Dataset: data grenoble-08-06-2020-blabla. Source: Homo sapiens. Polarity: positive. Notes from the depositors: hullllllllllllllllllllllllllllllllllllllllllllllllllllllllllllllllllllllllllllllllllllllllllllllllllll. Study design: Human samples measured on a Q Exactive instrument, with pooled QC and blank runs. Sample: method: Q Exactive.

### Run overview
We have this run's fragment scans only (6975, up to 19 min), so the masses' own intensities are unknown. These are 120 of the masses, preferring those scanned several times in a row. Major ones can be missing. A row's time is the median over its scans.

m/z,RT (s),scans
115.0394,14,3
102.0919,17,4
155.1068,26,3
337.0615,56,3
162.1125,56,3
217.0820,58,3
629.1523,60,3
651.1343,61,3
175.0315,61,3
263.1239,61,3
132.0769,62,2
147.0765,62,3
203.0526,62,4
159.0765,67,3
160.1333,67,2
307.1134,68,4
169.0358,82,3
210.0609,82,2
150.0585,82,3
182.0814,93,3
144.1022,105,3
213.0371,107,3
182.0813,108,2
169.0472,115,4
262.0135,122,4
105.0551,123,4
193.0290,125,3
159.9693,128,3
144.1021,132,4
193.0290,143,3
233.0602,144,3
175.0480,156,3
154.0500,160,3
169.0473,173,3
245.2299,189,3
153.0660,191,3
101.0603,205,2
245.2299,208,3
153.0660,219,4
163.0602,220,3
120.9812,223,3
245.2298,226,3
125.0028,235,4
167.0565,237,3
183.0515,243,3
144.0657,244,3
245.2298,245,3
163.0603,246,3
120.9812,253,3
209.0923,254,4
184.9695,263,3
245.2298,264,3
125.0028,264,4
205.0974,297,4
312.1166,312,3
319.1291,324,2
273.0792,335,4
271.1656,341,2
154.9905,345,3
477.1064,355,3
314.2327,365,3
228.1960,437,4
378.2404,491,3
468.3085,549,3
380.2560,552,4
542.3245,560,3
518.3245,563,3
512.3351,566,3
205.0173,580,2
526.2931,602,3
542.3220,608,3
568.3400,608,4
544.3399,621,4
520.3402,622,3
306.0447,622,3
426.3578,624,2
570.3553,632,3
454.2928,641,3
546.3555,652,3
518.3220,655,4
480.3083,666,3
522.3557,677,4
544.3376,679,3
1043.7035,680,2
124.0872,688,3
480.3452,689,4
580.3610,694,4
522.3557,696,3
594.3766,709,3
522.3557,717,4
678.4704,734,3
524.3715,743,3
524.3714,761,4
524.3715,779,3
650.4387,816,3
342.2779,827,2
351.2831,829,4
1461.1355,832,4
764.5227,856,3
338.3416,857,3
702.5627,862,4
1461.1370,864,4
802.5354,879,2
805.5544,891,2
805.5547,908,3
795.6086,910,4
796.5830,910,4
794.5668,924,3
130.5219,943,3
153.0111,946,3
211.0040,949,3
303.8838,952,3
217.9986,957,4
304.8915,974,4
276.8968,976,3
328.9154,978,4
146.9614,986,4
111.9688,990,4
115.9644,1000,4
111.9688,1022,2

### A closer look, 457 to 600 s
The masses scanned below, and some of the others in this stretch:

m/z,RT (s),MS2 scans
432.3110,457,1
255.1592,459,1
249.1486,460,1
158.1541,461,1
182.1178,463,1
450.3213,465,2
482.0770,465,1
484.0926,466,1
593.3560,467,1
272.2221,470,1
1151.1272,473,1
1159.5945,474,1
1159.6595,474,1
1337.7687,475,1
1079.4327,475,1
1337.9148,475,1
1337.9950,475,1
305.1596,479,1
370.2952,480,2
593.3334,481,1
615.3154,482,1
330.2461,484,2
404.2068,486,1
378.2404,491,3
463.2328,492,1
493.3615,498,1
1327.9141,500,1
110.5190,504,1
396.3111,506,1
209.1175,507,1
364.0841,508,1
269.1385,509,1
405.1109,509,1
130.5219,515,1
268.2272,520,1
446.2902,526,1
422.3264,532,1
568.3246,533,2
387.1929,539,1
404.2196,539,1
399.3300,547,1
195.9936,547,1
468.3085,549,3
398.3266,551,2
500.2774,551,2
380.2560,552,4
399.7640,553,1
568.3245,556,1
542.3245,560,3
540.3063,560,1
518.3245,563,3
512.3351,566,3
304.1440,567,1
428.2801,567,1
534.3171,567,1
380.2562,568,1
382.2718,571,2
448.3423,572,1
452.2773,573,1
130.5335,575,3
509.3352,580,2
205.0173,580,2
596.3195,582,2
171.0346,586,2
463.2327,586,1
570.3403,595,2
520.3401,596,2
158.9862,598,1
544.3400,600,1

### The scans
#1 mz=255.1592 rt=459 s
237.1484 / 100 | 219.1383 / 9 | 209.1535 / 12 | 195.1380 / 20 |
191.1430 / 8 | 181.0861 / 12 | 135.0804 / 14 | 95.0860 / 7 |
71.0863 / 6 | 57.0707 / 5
C14H23O4+; most likely C14H22O4 as [M+H]+. No structure assigned.

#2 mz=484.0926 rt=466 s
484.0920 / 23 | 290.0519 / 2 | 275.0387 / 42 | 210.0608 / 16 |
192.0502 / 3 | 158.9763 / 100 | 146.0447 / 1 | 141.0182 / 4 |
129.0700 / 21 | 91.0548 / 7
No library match. Formula: undetermined. Fragments with one fitting formula: 129.0700 C10H9+, 91.0548 C7H7+.

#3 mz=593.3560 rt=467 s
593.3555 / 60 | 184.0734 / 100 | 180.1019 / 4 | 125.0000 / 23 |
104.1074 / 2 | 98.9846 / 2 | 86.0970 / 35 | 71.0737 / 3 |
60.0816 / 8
A weak lead: PC 20:3;O, C28H50NO9P, [M+NH4]+.
Peak assignments:
  593.3555: C28H54N2O9P+ (precursor)
  184.0734: C5H15NO4P+
  180.1019: C10H14NO2+
  125.0000: C2H6O4P+
  86.0970: C5H12N+
  60.0816: C3H10N+

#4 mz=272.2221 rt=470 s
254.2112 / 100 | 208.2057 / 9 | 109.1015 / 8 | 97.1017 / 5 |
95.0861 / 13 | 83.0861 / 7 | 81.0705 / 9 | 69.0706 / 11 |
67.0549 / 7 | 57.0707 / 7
The ion is C15H30NO3+.

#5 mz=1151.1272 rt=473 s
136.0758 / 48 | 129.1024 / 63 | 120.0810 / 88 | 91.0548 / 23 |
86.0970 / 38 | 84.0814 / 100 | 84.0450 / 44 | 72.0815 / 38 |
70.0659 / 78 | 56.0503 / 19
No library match. Formula: undetermined. Fragments with one fitting formula: 136.0758 C8H10NO+, 129.1024 C6H13N2O+, 120.0810 C8H10N+, 91.0548 C7H7+, 86.0970 C5H12N+, 84.0814 C5H10N+, 84.0450 C4H6NO+, 72.0815 C4H10N+, 70.0659 C4H8N+.

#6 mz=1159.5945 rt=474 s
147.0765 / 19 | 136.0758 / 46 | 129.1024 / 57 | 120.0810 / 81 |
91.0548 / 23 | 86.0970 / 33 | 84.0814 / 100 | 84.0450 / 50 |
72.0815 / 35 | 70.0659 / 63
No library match. Formula: undetermined. Fragments with one fitting formula: 147.0765 C5H11N2O3+, 136.0758 C8H10NO+, 129.1024 C6H13N2O+, 120.0810 C8H10N+, 91.0548 C7H7+, 86.0970 C5H12N+, 84.0814 C5H10N+, 84.0450 C4H6NO+, 72.0815 C4H10N+, 70.0659 C4H8N+.

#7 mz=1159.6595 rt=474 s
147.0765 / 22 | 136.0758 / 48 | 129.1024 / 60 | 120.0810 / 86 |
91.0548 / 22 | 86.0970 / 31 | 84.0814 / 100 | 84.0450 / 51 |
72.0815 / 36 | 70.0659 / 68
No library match. Formula: undetermined. Fragments with one fitting formula: 147.0765 C5H11N2O3+, 136.0758 C8H10NO+, 129.1024 C6H13N2O+, 120.0810 C8H10N+, 91.0548 C7H7+, 86.0970 C5H12N+, 84.0814 C5H10N+, 84.0450 C4H6NO+, 72.0815 C4H10N+, 70.0659 C4H8N+.

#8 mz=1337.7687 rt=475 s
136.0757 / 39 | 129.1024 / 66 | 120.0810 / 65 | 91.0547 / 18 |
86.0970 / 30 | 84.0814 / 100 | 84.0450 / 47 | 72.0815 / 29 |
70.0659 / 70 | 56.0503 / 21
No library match. Formula: undetermined. Fragments with one fitting formula: 129.1024 C6H13N2O+, 120.0810 C8H10N+, 91.0547 C7H7+, 86.0970 C5H12N+, 84.0814 C5H10N+, 84.0450 C4H6NO+, 72.0815 C4H10N+, 70.0659 C4H8N+.

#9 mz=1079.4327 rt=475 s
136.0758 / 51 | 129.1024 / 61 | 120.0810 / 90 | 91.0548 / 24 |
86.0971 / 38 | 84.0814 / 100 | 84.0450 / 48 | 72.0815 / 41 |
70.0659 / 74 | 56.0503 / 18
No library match. Formula: undetermined. Fragments with one fitting formula: 136.0758 C8H10NO+, 129.1024 C6H13N2O+, 120.0810 C8H10N+, 91.0548 C7H7+, 86.0971 C5H12N+, 84.0814 C5H10N+, 84.0450 C4H6NO+, 72.0815 C4H10N+, 70.0659 C4H8N+.

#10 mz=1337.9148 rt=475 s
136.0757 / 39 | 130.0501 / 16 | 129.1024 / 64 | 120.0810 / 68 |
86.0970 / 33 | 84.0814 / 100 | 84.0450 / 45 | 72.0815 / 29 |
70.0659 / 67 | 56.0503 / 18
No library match. Formula: undetermined. Fragments with one fitting formula: 130.0501 C5H8NO3+, 129.1024 C6H13N2O+, 120.0810 C8H10N+, 86.0970 C5H12N+, 84.0814 C5H10N+, 84.0450 C4H6NO+, 72.0815 C4H10N+, 70.0659 C4H8N+.

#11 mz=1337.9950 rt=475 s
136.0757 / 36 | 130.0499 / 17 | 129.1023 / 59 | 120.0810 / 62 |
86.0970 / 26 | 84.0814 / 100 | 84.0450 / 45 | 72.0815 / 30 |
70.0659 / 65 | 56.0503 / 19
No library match. Formula: undetermined. Fragments with one fitting formula: 130.0499 C5H8NO3+, 129.1023 C6H13N2O+, 120.0810 C8H10N+, 86.0970 C5H12N+, 84.0814 C5H10N+, 84.0450 C4H6NO+, 72.0815 C4H10N+, 70.0659 C4H8N+.

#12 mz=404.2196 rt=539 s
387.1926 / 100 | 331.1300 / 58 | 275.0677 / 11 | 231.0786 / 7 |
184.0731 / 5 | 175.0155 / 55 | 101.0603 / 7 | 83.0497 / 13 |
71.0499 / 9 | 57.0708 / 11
Reads as metal adduct ion.

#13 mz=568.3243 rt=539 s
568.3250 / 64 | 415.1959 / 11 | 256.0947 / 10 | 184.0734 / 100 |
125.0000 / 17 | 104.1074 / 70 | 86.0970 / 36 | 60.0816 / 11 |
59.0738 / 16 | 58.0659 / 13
A weak lead: PC 18:1;O2, C26H50NO10P, [M+H]+.
Peak assignments:
  568.3250: C26H51NO10P+ (precursor)
  256.0947: C8H19NO6P+
  184.0734: C5H15NO4P+
  125.0000: C2H6O4P+
  104.1074: C5H14NO+
  86.0970: C5H12N+
  60.0816: C3H10N+
  58.0659: C3H8N+

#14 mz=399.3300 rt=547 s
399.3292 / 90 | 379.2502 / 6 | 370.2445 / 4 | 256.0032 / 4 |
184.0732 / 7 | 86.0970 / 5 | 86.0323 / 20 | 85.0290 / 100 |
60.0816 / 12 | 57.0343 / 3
The ion is C23H44NO4+. The selected precursor is its M+1 isotope peak.

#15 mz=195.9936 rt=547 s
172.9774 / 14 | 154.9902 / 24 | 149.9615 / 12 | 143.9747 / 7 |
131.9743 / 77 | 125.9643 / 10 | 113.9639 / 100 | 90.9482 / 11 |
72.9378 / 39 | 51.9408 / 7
Reads as inorganic or metal-containing ion.

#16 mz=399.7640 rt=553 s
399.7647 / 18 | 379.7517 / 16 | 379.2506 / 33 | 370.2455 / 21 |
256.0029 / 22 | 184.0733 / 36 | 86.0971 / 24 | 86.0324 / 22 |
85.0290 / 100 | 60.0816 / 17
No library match. Formula: undetermined. Fragments with one fitting formula: 86.0971 C5H12N+, 85.0290 C4H5O2+.

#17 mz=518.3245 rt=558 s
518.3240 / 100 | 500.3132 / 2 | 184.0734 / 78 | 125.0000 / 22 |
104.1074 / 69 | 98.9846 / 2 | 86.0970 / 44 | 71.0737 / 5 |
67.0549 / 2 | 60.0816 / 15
Level 3: LPC 18:3 | C26H48NO7P | [M+H]+. Double-bond position and branching are not determined.
Peak assignments:
  518.3240: C26H49NO7P+ (precursor)
  184.0734: C5H15NO4P+
  125.0000: C2H6O4P+
  104.1074: C5H14NO+
  86.0970: C5H12N+
  60.0816: C3H10N+

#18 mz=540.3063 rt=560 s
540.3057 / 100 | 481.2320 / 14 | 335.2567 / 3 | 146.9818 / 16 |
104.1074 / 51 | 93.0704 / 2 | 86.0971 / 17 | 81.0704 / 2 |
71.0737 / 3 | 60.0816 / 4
Appears at about the same time as scan 17, and the two masses fit one molecule, C26H48NO7P, as [M+H]+ there and [M+Na]+ here. A weak lead: LPC 18:3, C26H48NO7P, [M+Na]+.
Peak assignments:
  540.3057: C26H48NNaO7P+ (precursor)
  335.2567: C19H36NaO3+
  146.9818: C2H5NaO4P+
  104.1074: C5H14NO+
  93.0704: C7H9+
  86.0971: C5H12N+
  81.0704: C6H9+
  60.0816: C3H10N+

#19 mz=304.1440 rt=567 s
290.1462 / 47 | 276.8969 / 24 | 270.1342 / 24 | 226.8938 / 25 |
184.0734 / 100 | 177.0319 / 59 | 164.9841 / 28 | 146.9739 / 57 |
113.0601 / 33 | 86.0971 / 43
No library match. Formula: undetermined. Fragments with one fitting formula: 113.0601 C6H9O2+, 86.0971 C5H12N+.

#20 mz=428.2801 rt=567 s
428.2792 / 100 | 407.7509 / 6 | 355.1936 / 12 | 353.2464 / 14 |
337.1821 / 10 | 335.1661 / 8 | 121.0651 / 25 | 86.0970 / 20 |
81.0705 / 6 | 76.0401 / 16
Ion formula probably C26H38NO4+.
Peak assignments:
  428.2792: C26H38NO4+ (precursor)
  121.0651: C8H9O+
  86.0970: C5H12N+
  81.0705: C6H9+
  76.0401: C2H6NO2+

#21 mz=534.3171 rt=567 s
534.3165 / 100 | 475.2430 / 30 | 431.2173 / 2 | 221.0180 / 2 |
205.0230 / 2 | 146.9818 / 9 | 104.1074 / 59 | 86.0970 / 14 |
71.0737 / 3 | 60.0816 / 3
A weak lead: LPC 16:0;O, C24H50NO8P, [M+Na]+.
Peak assignments:
  534.3165: C24H50NNaO8P+ (precursor)
  146.9818: C2H5NaO4P+
  104.1074: C5H14NO+
  86.0970: C5H12N+
  60.0816: C3H10N+

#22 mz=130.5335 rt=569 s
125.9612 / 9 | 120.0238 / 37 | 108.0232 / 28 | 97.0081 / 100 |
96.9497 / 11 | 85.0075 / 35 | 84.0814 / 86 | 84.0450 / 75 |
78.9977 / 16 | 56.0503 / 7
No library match. Formula: undetermined.

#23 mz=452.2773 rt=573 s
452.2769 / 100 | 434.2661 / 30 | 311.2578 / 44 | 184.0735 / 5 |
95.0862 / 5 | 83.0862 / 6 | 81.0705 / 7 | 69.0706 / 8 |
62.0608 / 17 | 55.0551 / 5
The ion is C21H43NO7P+.

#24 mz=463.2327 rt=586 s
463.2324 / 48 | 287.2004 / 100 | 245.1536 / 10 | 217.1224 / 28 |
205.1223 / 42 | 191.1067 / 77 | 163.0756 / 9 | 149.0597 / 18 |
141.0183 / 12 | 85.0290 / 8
The ion is C25H35O8+.
Peak assignments:
  463.2324: C25H35O8+ (precursor)
  217.1224: C14H17O2+
  205.1223: C13H17O2+
  191.1067: C12H15O2+
  163.0756: C10H11O2+
  149.0597: C9H9O2+
  141.0183: C6H5O4+
  85.0290: C4H5O2+

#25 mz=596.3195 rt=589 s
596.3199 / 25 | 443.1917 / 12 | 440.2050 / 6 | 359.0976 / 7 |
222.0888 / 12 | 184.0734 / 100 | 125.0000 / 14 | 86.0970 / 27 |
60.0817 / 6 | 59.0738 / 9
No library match. Candidate ion formulas, none certain: C32H47NNaO8+ 0.26. Fragments with one fitting formula: 86.0970 C5H12N+.

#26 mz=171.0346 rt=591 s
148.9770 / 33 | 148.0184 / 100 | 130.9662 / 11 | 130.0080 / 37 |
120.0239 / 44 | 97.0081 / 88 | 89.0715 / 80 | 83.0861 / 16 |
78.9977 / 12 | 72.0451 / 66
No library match. Formula: undetermined.

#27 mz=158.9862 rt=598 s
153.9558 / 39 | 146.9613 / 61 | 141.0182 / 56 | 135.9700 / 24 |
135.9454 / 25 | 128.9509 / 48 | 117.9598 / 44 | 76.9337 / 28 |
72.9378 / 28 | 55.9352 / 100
Reads as inorganic or metal-containing ion.

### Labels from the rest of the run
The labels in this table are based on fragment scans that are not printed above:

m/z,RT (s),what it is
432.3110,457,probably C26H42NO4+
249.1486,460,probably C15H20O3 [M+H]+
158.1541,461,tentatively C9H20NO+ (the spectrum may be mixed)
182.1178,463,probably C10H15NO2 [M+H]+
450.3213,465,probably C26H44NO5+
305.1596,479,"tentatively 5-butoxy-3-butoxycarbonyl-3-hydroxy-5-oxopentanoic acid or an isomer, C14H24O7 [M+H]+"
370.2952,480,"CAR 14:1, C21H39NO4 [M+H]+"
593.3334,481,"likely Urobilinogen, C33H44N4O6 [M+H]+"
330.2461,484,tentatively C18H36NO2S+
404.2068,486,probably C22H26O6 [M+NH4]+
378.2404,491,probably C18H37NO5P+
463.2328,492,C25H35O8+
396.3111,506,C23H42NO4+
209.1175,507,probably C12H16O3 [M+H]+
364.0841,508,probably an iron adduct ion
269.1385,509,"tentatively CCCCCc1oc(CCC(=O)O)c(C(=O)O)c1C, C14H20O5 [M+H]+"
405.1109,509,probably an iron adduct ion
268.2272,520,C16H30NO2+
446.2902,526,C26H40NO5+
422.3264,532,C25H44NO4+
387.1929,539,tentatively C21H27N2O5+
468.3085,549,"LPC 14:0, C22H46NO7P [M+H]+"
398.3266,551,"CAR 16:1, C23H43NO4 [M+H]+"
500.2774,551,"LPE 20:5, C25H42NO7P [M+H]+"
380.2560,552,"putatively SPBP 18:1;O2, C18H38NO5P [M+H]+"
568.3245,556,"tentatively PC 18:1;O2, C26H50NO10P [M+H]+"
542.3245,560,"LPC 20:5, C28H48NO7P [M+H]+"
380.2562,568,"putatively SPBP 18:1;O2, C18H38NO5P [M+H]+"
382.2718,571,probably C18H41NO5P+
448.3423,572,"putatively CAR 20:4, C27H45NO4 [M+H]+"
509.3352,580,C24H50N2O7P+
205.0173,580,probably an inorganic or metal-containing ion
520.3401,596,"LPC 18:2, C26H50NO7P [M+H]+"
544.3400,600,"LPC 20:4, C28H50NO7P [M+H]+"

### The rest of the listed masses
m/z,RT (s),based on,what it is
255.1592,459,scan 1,probably C14H22O4 [M+H]+
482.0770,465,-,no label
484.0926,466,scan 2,no label
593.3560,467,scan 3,"tentatively PC 20:3;O, C28H50NO9P [M+NH4]+"
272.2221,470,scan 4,probably C15H30NO3+
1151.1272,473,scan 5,no label
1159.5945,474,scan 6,no label
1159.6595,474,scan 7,no label
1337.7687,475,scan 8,no label
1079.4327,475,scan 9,no label
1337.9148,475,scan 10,no label
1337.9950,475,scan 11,no label
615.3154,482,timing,probably [M+Na]+ of the molecule that gives 593.3334 (likely Urobilinogen)
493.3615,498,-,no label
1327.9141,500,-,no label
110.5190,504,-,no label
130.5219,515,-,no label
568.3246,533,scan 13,"tentatively PC 18:1;O2, C26H50NO10P [M+H]+"
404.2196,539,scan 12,probably a metal adduct ion
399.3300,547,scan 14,perhaps an isotope peak of C23H44NO4+
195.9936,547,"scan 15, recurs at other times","probably an inorganic or metal-containing ion (perhaps background, or a peak's tail)"
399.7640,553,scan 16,no label
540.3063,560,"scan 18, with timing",probably [M+Na]+ of the molecule that gives 518.3245 (LPC 18:3)
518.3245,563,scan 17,"LPC 18:3, C26H48NO7P [M+H]+"
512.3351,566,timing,probably [M+H]+ of the molecule that gives 534.3171 (tentatively LPC 16:0;O)
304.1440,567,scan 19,no label
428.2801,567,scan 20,tentatively C26H38NO4+
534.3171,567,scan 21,"tentatively LPC 16:0;O, C24H50NO8P [M+Na]+"
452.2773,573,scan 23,probably C21H43NO7P+
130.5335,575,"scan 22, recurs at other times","no label (perhaps background, or a peak's tail)"
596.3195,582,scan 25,no label
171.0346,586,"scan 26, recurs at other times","no label (perhaps background, or a peak's tail)"
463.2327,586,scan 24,C25H35O8+
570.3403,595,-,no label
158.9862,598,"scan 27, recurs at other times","probably an inorganic or metal-containing ion (perhaps background, or a peak's tail)"

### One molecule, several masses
- At 481 s, 2 masses probably come from one molecule, likely Urobilinogen (C33H44N4O6): 593.3334 [M+H]+ and 615.3154 [M+Na]+.
- At 563 s, 2 masses probably come from one molecule, LPC 18:3 (C26H48NO7P): 518.3245 [M+H]+ and 540.3063 [M+Na]+.
- At 567 s, 2 masses probably come from one molecule, tentatively LPC 16:0;O (C24H50NO8P): 534.3171 [M+Na]+ and 512.3351 [M+H]+.